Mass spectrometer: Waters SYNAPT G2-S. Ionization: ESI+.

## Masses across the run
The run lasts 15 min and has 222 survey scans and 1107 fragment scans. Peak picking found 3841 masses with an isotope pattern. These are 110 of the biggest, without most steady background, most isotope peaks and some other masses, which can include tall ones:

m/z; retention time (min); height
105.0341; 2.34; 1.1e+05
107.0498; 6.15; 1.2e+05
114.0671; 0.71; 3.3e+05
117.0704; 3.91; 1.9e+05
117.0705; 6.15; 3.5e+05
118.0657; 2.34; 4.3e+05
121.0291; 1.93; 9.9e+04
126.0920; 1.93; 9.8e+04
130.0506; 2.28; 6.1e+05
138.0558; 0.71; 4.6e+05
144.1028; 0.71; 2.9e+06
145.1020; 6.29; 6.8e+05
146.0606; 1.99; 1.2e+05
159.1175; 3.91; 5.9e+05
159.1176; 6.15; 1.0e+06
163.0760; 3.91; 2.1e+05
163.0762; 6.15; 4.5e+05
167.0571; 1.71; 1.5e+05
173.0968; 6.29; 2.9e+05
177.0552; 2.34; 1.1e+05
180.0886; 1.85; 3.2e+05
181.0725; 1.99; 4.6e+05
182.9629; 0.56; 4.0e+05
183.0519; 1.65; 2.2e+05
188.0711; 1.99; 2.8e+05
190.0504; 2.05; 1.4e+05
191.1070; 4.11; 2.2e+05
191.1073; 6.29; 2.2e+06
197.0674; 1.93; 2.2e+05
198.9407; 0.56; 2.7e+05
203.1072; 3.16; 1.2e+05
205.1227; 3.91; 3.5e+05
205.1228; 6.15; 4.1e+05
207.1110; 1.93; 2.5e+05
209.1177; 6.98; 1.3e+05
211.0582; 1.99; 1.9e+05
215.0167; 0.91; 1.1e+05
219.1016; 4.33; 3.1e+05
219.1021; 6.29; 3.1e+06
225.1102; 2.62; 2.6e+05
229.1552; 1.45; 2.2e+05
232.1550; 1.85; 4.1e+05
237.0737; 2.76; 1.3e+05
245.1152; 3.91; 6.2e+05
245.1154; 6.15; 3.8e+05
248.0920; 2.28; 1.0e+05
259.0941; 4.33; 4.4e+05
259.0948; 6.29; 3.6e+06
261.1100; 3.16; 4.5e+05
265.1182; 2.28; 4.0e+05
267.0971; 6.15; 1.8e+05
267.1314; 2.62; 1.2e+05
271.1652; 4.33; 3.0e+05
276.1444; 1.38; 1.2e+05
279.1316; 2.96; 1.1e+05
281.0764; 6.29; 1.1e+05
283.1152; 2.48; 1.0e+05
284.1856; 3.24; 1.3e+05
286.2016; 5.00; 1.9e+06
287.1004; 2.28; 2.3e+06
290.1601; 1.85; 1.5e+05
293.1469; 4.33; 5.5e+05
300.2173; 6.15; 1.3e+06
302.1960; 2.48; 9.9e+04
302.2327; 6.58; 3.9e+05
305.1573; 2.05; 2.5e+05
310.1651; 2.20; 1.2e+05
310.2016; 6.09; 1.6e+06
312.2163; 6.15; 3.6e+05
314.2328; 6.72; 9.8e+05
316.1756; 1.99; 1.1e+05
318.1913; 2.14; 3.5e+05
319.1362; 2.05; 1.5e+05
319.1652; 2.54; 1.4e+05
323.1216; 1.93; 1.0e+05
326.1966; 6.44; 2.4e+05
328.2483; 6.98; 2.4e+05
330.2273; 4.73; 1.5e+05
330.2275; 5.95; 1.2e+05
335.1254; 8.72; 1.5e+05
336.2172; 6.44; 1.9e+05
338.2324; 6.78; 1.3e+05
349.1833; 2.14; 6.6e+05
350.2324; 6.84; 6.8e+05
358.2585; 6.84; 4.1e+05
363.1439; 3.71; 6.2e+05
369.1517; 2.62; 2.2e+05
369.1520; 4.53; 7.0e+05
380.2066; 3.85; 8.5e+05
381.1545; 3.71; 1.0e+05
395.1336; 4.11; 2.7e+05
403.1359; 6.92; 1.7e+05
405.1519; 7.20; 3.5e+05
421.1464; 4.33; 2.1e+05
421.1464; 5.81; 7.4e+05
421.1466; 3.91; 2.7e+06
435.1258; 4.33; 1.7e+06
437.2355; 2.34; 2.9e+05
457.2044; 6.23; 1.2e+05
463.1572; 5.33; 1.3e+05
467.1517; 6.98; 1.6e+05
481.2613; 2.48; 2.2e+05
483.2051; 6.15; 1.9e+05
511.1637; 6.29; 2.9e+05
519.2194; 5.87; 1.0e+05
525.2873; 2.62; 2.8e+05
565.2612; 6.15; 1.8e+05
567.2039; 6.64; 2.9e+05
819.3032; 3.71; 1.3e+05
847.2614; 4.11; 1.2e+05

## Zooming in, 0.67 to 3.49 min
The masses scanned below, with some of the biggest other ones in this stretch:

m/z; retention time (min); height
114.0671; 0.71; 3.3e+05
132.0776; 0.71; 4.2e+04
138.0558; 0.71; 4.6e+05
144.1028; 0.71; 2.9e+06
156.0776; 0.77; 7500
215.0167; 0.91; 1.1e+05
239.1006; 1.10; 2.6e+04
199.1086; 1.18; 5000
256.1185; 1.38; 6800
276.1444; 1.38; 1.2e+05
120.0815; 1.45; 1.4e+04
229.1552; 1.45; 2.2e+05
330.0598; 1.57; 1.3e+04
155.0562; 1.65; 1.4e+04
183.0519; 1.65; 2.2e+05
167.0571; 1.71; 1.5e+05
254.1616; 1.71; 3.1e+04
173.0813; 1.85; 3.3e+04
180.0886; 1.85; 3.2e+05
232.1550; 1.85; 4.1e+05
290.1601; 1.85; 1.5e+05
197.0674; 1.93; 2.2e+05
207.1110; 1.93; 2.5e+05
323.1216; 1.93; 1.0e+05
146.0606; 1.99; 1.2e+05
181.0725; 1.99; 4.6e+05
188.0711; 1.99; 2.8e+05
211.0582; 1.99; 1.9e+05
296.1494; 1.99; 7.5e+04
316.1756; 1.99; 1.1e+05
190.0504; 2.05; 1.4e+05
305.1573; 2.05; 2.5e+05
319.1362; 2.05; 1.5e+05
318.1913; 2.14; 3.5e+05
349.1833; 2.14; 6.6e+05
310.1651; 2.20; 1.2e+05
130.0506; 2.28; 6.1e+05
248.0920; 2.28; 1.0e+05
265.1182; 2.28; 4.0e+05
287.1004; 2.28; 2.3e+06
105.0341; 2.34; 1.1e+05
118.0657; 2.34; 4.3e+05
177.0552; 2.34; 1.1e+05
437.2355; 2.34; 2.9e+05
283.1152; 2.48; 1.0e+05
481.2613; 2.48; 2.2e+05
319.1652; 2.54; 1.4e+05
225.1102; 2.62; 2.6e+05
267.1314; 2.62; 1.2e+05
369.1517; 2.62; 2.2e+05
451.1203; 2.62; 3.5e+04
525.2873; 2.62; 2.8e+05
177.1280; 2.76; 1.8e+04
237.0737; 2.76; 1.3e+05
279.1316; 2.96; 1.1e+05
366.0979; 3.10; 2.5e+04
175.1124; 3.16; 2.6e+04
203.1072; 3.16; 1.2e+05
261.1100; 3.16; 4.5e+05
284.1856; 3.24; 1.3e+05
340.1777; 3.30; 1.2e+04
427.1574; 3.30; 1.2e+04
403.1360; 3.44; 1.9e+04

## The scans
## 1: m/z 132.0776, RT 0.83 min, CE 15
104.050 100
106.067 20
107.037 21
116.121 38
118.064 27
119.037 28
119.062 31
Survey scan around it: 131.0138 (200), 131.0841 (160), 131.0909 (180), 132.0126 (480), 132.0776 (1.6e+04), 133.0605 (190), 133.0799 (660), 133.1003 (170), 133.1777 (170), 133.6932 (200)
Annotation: Tentative composition C4H10N3O2+. This scan alone may not settle the call. Much of the strong signal is not assigned to this ion.

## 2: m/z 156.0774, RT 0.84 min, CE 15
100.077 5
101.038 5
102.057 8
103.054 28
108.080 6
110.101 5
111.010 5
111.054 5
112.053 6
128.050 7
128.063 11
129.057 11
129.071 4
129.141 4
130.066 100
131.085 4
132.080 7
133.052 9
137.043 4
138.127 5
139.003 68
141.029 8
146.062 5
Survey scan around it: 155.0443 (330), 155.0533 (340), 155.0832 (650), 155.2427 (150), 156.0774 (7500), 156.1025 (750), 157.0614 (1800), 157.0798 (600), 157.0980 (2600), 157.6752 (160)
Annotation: Small ions: 103.054 C8H7+.

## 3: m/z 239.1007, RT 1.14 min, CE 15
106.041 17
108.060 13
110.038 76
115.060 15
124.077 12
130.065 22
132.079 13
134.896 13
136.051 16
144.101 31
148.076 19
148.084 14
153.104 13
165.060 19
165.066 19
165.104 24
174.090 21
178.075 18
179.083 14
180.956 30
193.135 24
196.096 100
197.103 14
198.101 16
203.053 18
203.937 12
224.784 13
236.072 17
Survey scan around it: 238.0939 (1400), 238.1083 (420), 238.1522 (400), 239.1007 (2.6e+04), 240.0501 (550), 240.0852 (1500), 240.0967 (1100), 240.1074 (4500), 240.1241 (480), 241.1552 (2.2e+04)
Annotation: Losses from the precursor: HNCO to 196.096. Small ions: 130.065 C9H8N+, 124.077 C7H10NO+. Often a marker: 130.065 (indole methylene); isomers are possible.

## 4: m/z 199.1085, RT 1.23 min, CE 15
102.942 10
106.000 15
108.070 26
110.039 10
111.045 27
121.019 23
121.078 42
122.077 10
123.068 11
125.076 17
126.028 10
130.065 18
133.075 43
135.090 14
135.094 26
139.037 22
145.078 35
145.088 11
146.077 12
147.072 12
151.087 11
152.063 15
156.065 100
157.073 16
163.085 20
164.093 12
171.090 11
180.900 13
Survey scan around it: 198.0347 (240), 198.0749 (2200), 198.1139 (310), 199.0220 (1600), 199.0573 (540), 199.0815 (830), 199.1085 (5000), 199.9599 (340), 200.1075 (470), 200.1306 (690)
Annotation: Tentative composition C9H15N2O3+. This scan alone may not settle the call. (p = 0.82) The spectrum may be mixed.
Peak formulas, by exact mass: 156.065 C7H10NO3+ loss of C2H5N; 151.087 C8H11N2O+ loss of CH4O2; 133.075 C8H9N2+; 121.078 C7H9N2+ loss of C2H6O3; 111.045 C6H7O2+ loss of C3H8N2O

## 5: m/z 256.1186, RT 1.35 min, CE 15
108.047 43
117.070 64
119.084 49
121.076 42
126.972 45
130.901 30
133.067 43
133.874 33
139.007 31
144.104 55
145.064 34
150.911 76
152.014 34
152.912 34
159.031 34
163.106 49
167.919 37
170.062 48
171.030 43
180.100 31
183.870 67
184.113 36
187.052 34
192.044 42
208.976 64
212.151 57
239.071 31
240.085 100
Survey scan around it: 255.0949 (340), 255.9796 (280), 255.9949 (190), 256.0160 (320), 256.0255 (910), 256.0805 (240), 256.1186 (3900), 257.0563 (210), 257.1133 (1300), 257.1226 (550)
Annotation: Small ions: 117.070 C9H9+.

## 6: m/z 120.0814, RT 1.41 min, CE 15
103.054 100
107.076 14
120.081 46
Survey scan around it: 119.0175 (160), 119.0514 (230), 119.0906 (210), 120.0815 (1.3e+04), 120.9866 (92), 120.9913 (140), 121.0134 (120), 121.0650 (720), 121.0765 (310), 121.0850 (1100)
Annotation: Ion formula C8H10N+; adduct and structure open. This scan alone may not settle the call. (p = 0.97).
Peak formulas, by exact mass: 120.081 C8H10N+ precursor; 103.054 C8H7+ loss of NH3

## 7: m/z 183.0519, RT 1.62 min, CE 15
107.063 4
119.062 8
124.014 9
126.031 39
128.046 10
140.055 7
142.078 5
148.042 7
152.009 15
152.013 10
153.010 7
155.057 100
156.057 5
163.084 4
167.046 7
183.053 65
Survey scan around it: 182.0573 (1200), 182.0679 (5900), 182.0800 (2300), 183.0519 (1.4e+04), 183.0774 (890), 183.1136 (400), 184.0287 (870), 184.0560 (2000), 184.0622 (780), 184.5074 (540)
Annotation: [M+H]+ of C6H6N4O3; best candidate, uncertain: 1-methyluric acid, Cn1c(=O)[nH]c2[nH]c(=O)[nH]c2c1=O. This scan alone may not settle the call. (p = 0.57).
Peak formulas, by exact mass: 183.053 C6H7N4O3+ precursor; 155.057 C5H7N4O2+ loss of CO; 128.046 C4H6N3O2+ loss of C2HNO; 126.031 C4H4N3O2+ loss of C2H3NO; 124.014 C4H2N3O2+ loss of C2H5NO
Chance of each structure for C6H6N4O3 [M+H]+: 1-methyluric acid, Cn1c(=O)[nH]c2[nH]c(=O)[nH]c2c1=O (57%); 3-methyluric acid, Cn1c(=O)[nH]c(=O)c2[nH]c(=O)[nH]c21 (3%); something else (40%)

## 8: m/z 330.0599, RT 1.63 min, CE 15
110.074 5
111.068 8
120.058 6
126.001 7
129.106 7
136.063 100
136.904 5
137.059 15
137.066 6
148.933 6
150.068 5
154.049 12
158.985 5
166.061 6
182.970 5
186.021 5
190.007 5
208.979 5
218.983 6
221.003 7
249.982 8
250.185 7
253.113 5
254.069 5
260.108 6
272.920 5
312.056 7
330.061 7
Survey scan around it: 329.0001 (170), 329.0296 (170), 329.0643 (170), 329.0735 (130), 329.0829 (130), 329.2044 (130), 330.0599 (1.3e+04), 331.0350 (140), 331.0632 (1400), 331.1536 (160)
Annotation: Tentative composition C10H13N5O6P+.

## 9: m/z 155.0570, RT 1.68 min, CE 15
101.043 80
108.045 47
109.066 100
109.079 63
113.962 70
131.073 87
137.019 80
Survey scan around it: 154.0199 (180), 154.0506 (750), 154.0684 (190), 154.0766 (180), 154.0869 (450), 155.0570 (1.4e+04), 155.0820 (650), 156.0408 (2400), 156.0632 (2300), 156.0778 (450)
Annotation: Elutes with scan 7, whose fragments include this mass, so it may be a piece broken off in the ion source. Going by this scan only: Tentative composition C5H7N4O2+. May be an in-source fragment. Much of the strong signal is not assigned to this ion.

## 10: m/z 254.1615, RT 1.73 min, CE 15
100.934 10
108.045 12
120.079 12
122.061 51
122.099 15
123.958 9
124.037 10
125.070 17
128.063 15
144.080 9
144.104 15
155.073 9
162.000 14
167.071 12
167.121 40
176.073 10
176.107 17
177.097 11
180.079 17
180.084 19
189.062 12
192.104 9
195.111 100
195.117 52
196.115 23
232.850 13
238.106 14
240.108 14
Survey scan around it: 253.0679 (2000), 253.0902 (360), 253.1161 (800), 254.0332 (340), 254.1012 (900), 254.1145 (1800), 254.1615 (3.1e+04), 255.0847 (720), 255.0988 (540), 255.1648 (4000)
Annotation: Ion formula C11H20N5O2+; adduct and structure open. This scan alone may not settle the call. Much of the strong signal is not assigned to this ion.

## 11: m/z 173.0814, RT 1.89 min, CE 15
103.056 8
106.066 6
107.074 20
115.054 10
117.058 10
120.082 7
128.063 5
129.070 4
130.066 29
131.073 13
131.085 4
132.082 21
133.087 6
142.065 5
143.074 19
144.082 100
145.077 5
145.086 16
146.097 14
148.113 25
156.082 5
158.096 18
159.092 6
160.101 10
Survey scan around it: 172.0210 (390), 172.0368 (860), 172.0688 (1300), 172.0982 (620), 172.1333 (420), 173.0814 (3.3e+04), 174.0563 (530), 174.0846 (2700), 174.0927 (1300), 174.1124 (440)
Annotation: Tentative composition C8H13O4+. May be an in-source fragment. Much of the strong signal is not assigned to this ion.

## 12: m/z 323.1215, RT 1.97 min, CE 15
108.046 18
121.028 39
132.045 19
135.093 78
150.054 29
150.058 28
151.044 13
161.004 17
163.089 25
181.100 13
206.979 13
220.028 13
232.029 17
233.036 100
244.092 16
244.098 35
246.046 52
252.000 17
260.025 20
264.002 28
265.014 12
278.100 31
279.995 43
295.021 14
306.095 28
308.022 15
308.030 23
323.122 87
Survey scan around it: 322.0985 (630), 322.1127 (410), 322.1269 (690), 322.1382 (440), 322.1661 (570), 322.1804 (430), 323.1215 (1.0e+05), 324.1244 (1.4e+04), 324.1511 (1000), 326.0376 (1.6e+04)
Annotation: Tentative composition C13H20N2NaO6+. The call may need more than this one scan. Much of the strong signal is not assigned to this ion.

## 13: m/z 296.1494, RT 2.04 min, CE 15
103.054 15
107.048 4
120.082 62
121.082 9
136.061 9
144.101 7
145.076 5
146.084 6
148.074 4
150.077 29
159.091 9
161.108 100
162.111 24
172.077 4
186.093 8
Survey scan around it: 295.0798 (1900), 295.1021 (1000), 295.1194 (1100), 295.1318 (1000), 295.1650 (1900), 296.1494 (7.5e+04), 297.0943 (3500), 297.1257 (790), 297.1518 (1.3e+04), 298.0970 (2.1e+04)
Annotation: Tentative composition C15H22NO5+. The call may need more than this one scan.

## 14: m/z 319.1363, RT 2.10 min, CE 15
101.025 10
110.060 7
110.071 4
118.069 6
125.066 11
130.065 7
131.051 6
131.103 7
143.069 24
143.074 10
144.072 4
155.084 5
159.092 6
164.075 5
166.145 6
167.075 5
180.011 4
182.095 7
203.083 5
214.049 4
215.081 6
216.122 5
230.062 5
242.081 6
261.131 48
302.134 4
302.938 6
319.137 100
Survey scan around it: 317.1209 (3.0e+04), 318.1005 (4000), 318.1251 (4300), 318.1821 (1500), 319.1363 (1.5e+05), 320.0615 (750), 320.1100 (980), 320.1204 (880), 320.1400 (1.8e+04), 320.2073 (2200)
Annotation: Tentative composition C12H24NaO8+. This scan alone may not settle the call.

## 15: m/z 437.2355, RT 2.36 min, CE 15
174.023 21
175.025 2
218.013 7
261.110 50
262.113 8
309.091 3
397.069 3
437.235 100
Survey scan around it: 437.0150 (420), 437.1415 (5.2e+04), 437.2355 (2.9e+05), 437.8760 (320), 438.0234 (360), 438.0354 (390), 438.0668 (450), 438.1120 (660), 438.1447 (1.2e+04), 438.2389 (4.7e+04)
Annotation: Ion formula C18H38NaO10+; adduct and structure open. Another ion of the same compound would help confirm this.

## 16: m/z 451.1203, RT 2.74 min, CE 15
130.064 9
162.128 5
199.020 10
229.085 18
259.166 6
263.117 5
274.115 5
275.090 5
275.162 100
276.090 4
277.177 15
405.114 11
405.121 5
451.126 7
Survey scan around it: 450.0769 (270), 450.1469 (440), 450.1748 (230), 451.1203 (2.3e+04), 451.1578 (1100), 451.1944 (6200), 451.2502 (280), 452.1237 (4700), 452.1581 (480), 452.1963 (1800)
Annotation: Formula candidates: C17H27N2O8S2+, score 0.09. Losses from the precursor: CH2O2 to 405.114. Small ions: 162.128 C11H16N+.

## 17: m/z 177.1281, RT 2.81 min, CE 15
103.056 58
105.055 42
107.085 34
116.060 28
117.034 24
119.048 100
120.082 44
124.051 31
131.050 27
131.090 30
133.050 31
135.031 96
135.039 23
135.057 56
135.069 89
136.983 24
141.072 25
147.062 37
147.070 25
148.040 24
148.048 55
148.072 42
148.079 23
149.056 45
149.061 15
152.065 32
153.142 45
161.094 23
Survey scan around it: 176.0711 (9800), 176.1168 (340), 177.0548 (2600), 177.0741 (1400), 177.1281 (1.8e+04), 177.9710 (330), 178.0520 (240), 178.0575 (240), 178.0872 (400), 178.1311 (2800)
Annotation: Small ions: 120.082 C8H10N+, 107.085 C8H11+. Often a marker: 120.082 (phenylalanine immonium); isomers are possible.

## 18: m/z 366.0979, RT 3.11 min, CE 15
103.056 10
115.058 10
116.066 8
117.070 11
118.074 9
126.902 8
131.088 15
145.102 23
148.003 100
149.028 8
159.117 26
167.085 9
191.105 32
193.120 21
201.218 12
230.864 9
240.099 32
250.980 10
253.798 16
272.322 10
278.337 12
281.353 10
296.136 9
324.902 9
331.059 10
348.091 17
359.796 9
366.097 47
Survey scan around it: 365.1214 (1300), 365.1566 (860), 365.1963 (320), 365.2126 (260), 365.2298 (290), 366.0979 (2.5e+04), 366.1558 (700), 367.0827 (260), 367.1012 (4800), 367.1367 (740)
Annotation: Losses from the precursor: H2O + NH3 to 331.059. Small ions: 159.117 C12H15+, 145.102 C11H13+, 103.056 C8H7+.

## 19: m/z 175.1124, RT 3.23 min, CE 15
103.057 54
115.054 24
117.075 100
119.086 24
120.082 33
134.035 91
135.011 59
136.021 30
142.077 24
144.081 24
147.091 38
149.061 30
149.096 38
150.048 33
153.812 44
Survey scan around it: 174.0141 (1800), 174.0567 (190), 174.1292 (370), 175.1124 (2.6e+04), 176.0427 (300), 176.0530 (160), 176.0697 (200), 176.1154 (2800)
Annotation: Small ions: 120.082 C8H10N+, 119.086 C9H11+, 115.054 C9H7+. Often a marker: 120.082 (phenylalanine immonium); isomers are possible.

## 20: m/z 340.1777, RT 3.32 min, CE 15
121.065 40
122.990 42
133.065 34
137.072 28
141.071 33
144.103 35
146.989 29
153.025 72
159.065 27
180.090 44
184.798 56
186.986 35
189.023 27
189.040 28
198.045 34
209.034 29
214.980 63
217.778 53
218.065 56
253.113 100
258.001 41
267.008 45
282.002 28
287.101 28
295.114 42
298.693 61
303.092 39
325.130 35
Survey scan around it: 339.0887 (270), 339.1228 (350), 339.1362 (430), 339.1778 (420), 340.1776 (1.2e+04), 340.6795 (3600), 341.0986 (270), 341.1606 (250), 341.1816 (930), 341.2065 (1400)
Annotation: Small ions: 144.103 C7H14NO2+, 141.071 C11H9+.

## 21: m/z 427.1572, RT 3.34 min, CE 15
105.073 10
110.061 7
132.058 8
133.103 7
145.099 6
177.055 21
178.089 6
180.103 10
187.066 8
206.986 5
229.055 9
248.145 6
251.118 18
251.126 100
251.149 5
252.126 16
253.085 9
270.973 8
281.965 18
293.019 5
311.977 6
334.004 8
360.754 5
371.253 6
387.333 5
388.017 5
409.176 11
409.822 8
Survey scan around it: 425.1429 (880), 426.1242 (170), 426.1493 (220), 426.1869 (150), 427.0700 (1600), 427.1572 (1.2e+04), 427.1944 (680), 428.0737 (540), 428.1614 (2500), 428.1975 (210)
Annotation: Losses from the precursor: C6H8O6 to 251.126. Small ions: 110.061 C6H8NO+.

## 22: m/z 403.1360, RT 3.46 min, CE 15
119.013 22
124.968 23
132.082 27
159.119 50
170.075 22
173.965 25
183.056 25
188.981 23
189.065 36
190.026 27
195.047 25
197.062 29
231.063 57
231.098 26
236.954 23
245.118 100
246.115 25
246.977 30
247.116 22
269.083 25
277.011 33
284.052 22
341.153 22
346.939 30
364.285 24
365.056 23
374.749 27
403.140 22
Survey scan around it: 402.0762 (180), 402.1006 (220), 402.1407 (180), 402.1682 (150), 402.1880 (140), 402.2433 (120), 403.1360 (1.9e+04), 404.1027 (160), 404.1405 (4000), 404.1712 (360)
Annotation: Tentative composition C19H24NaO8+. This scan alone may not settle the call. Much of the strong signal is not assigned to this ion.

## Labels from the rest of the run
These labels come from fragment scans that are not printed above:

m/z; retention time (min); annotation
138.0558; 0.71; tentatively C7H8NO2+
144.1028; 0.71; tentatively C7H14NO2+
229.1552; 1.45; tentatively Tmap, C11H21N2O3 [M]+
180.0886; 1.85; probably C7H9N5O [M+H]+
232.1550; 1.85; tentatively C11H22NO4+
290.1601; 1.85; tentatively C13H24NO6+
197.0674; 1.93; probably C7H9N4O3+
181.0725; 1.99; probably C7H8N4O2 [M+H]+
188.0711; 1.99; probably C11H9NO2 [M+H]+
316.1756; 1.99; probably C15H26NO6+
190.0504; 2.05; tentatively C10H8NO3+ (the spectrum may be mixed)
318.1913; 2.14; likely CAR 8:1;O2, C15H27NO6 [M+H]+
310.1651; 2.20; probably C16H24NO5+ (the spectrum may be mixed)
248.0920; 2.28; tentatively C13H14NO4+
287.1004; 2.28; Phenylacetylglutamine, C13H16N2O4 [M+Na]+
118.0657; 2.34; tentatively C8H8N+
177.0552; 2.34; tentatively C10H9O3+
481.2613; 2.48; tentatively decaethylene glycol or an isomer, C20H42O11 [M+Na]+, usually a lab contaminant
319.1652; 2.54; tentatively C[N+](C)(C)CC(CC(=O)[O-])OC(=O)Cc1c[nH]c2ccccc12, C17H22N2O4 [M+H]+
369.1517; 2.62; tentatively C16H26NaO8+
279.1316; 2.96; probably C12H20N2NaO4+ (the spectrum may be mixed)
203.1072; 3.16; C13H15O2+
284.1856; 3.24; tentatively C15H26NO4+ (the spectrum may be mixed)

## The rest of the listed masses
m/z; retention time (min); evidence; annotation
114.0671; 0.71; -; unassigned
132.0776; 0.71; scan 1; tentatively C4H10N3O2+ (the spectrum may be mixed)
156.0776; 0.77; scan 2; unassigned
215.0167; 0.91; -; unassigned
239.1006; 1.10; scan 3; unassigned
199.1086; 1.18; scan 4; tentatively C9H15N2O3+ (the spectrum may be mixed)
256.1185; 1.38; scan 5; unassigned
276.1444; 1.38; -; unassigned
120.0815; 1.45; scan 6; probably C8H10N+
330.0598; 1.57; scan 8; tentatively C10H13N5O6P+
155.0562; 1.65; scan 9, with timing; C5H7N4O2+, probably an in-source fragment of the molecule that gives 183.0519 (tentatively 1-methyluric acid)
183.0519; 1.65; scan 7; tentatively 1-methyluric acid, C6H6N4O3 [M+H]+
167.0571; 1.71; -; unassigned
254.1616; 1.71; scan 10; probably C11H20N5O2+ (the spectrum may be mixed)
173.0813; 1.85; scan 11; tentatively C8H13O4+ (the spectrum may be mixed)
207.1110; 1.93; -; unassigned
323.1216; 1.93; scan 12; tentatively C13H20N2NaO6+ (the spectrum may be mixed)
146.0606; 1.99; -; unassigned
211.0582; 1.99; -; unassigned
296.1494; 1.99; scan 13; tentatively C15H22NO5+
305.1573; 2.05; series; probably a PEG-type polymer or detergent, one of a series 44.026 Da apart in neutral mass
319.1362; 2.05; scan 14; tentatively C12H24NaO8+
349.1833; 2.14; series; probably a PEG-type polymer or detergent, one of a series 44.026 Da apart in neutral mass
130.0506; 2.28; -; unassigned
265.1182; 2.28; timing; probably [M+H]+ of the molecule that gives 287.1004 (Phenylacetylglutamine)
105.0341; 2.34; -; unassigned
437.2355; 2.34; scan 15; probably C18H38NaO10+, in a PEG-type series, so probably a contaminant
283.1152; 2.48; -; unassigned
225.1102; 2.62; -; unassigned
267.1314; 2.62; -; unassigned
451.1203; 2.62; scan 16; unassigned
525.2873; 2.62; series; probably a PEG-type polymer or detergent, one of a series 44.026 Da apart in neutral mass
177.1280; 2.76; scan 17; unassigned
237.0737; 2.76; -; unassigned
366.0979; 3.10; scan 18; unassigned
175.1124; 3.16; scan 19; unassigned
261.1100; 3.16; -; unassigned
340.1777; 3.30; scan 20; unassigned
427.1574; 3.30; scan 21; unassigned
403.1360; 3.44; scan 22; tentatively C19H24NaO8+ (the spectrum may be mixed)

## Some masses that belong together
- At 1.65 min, 2 masses probably come from one molecule, tentatively 1-methyluric acid (C6H6N4O3): 183.0519 [M+H]+ and 155.0562 fragment.
- At 2.28 min, 2 masses probably come from one molecule, Phenylacetylglutamine (C13H16N2O4): 287.1004 [M+Na]+ and 265.1182 [M+H]+.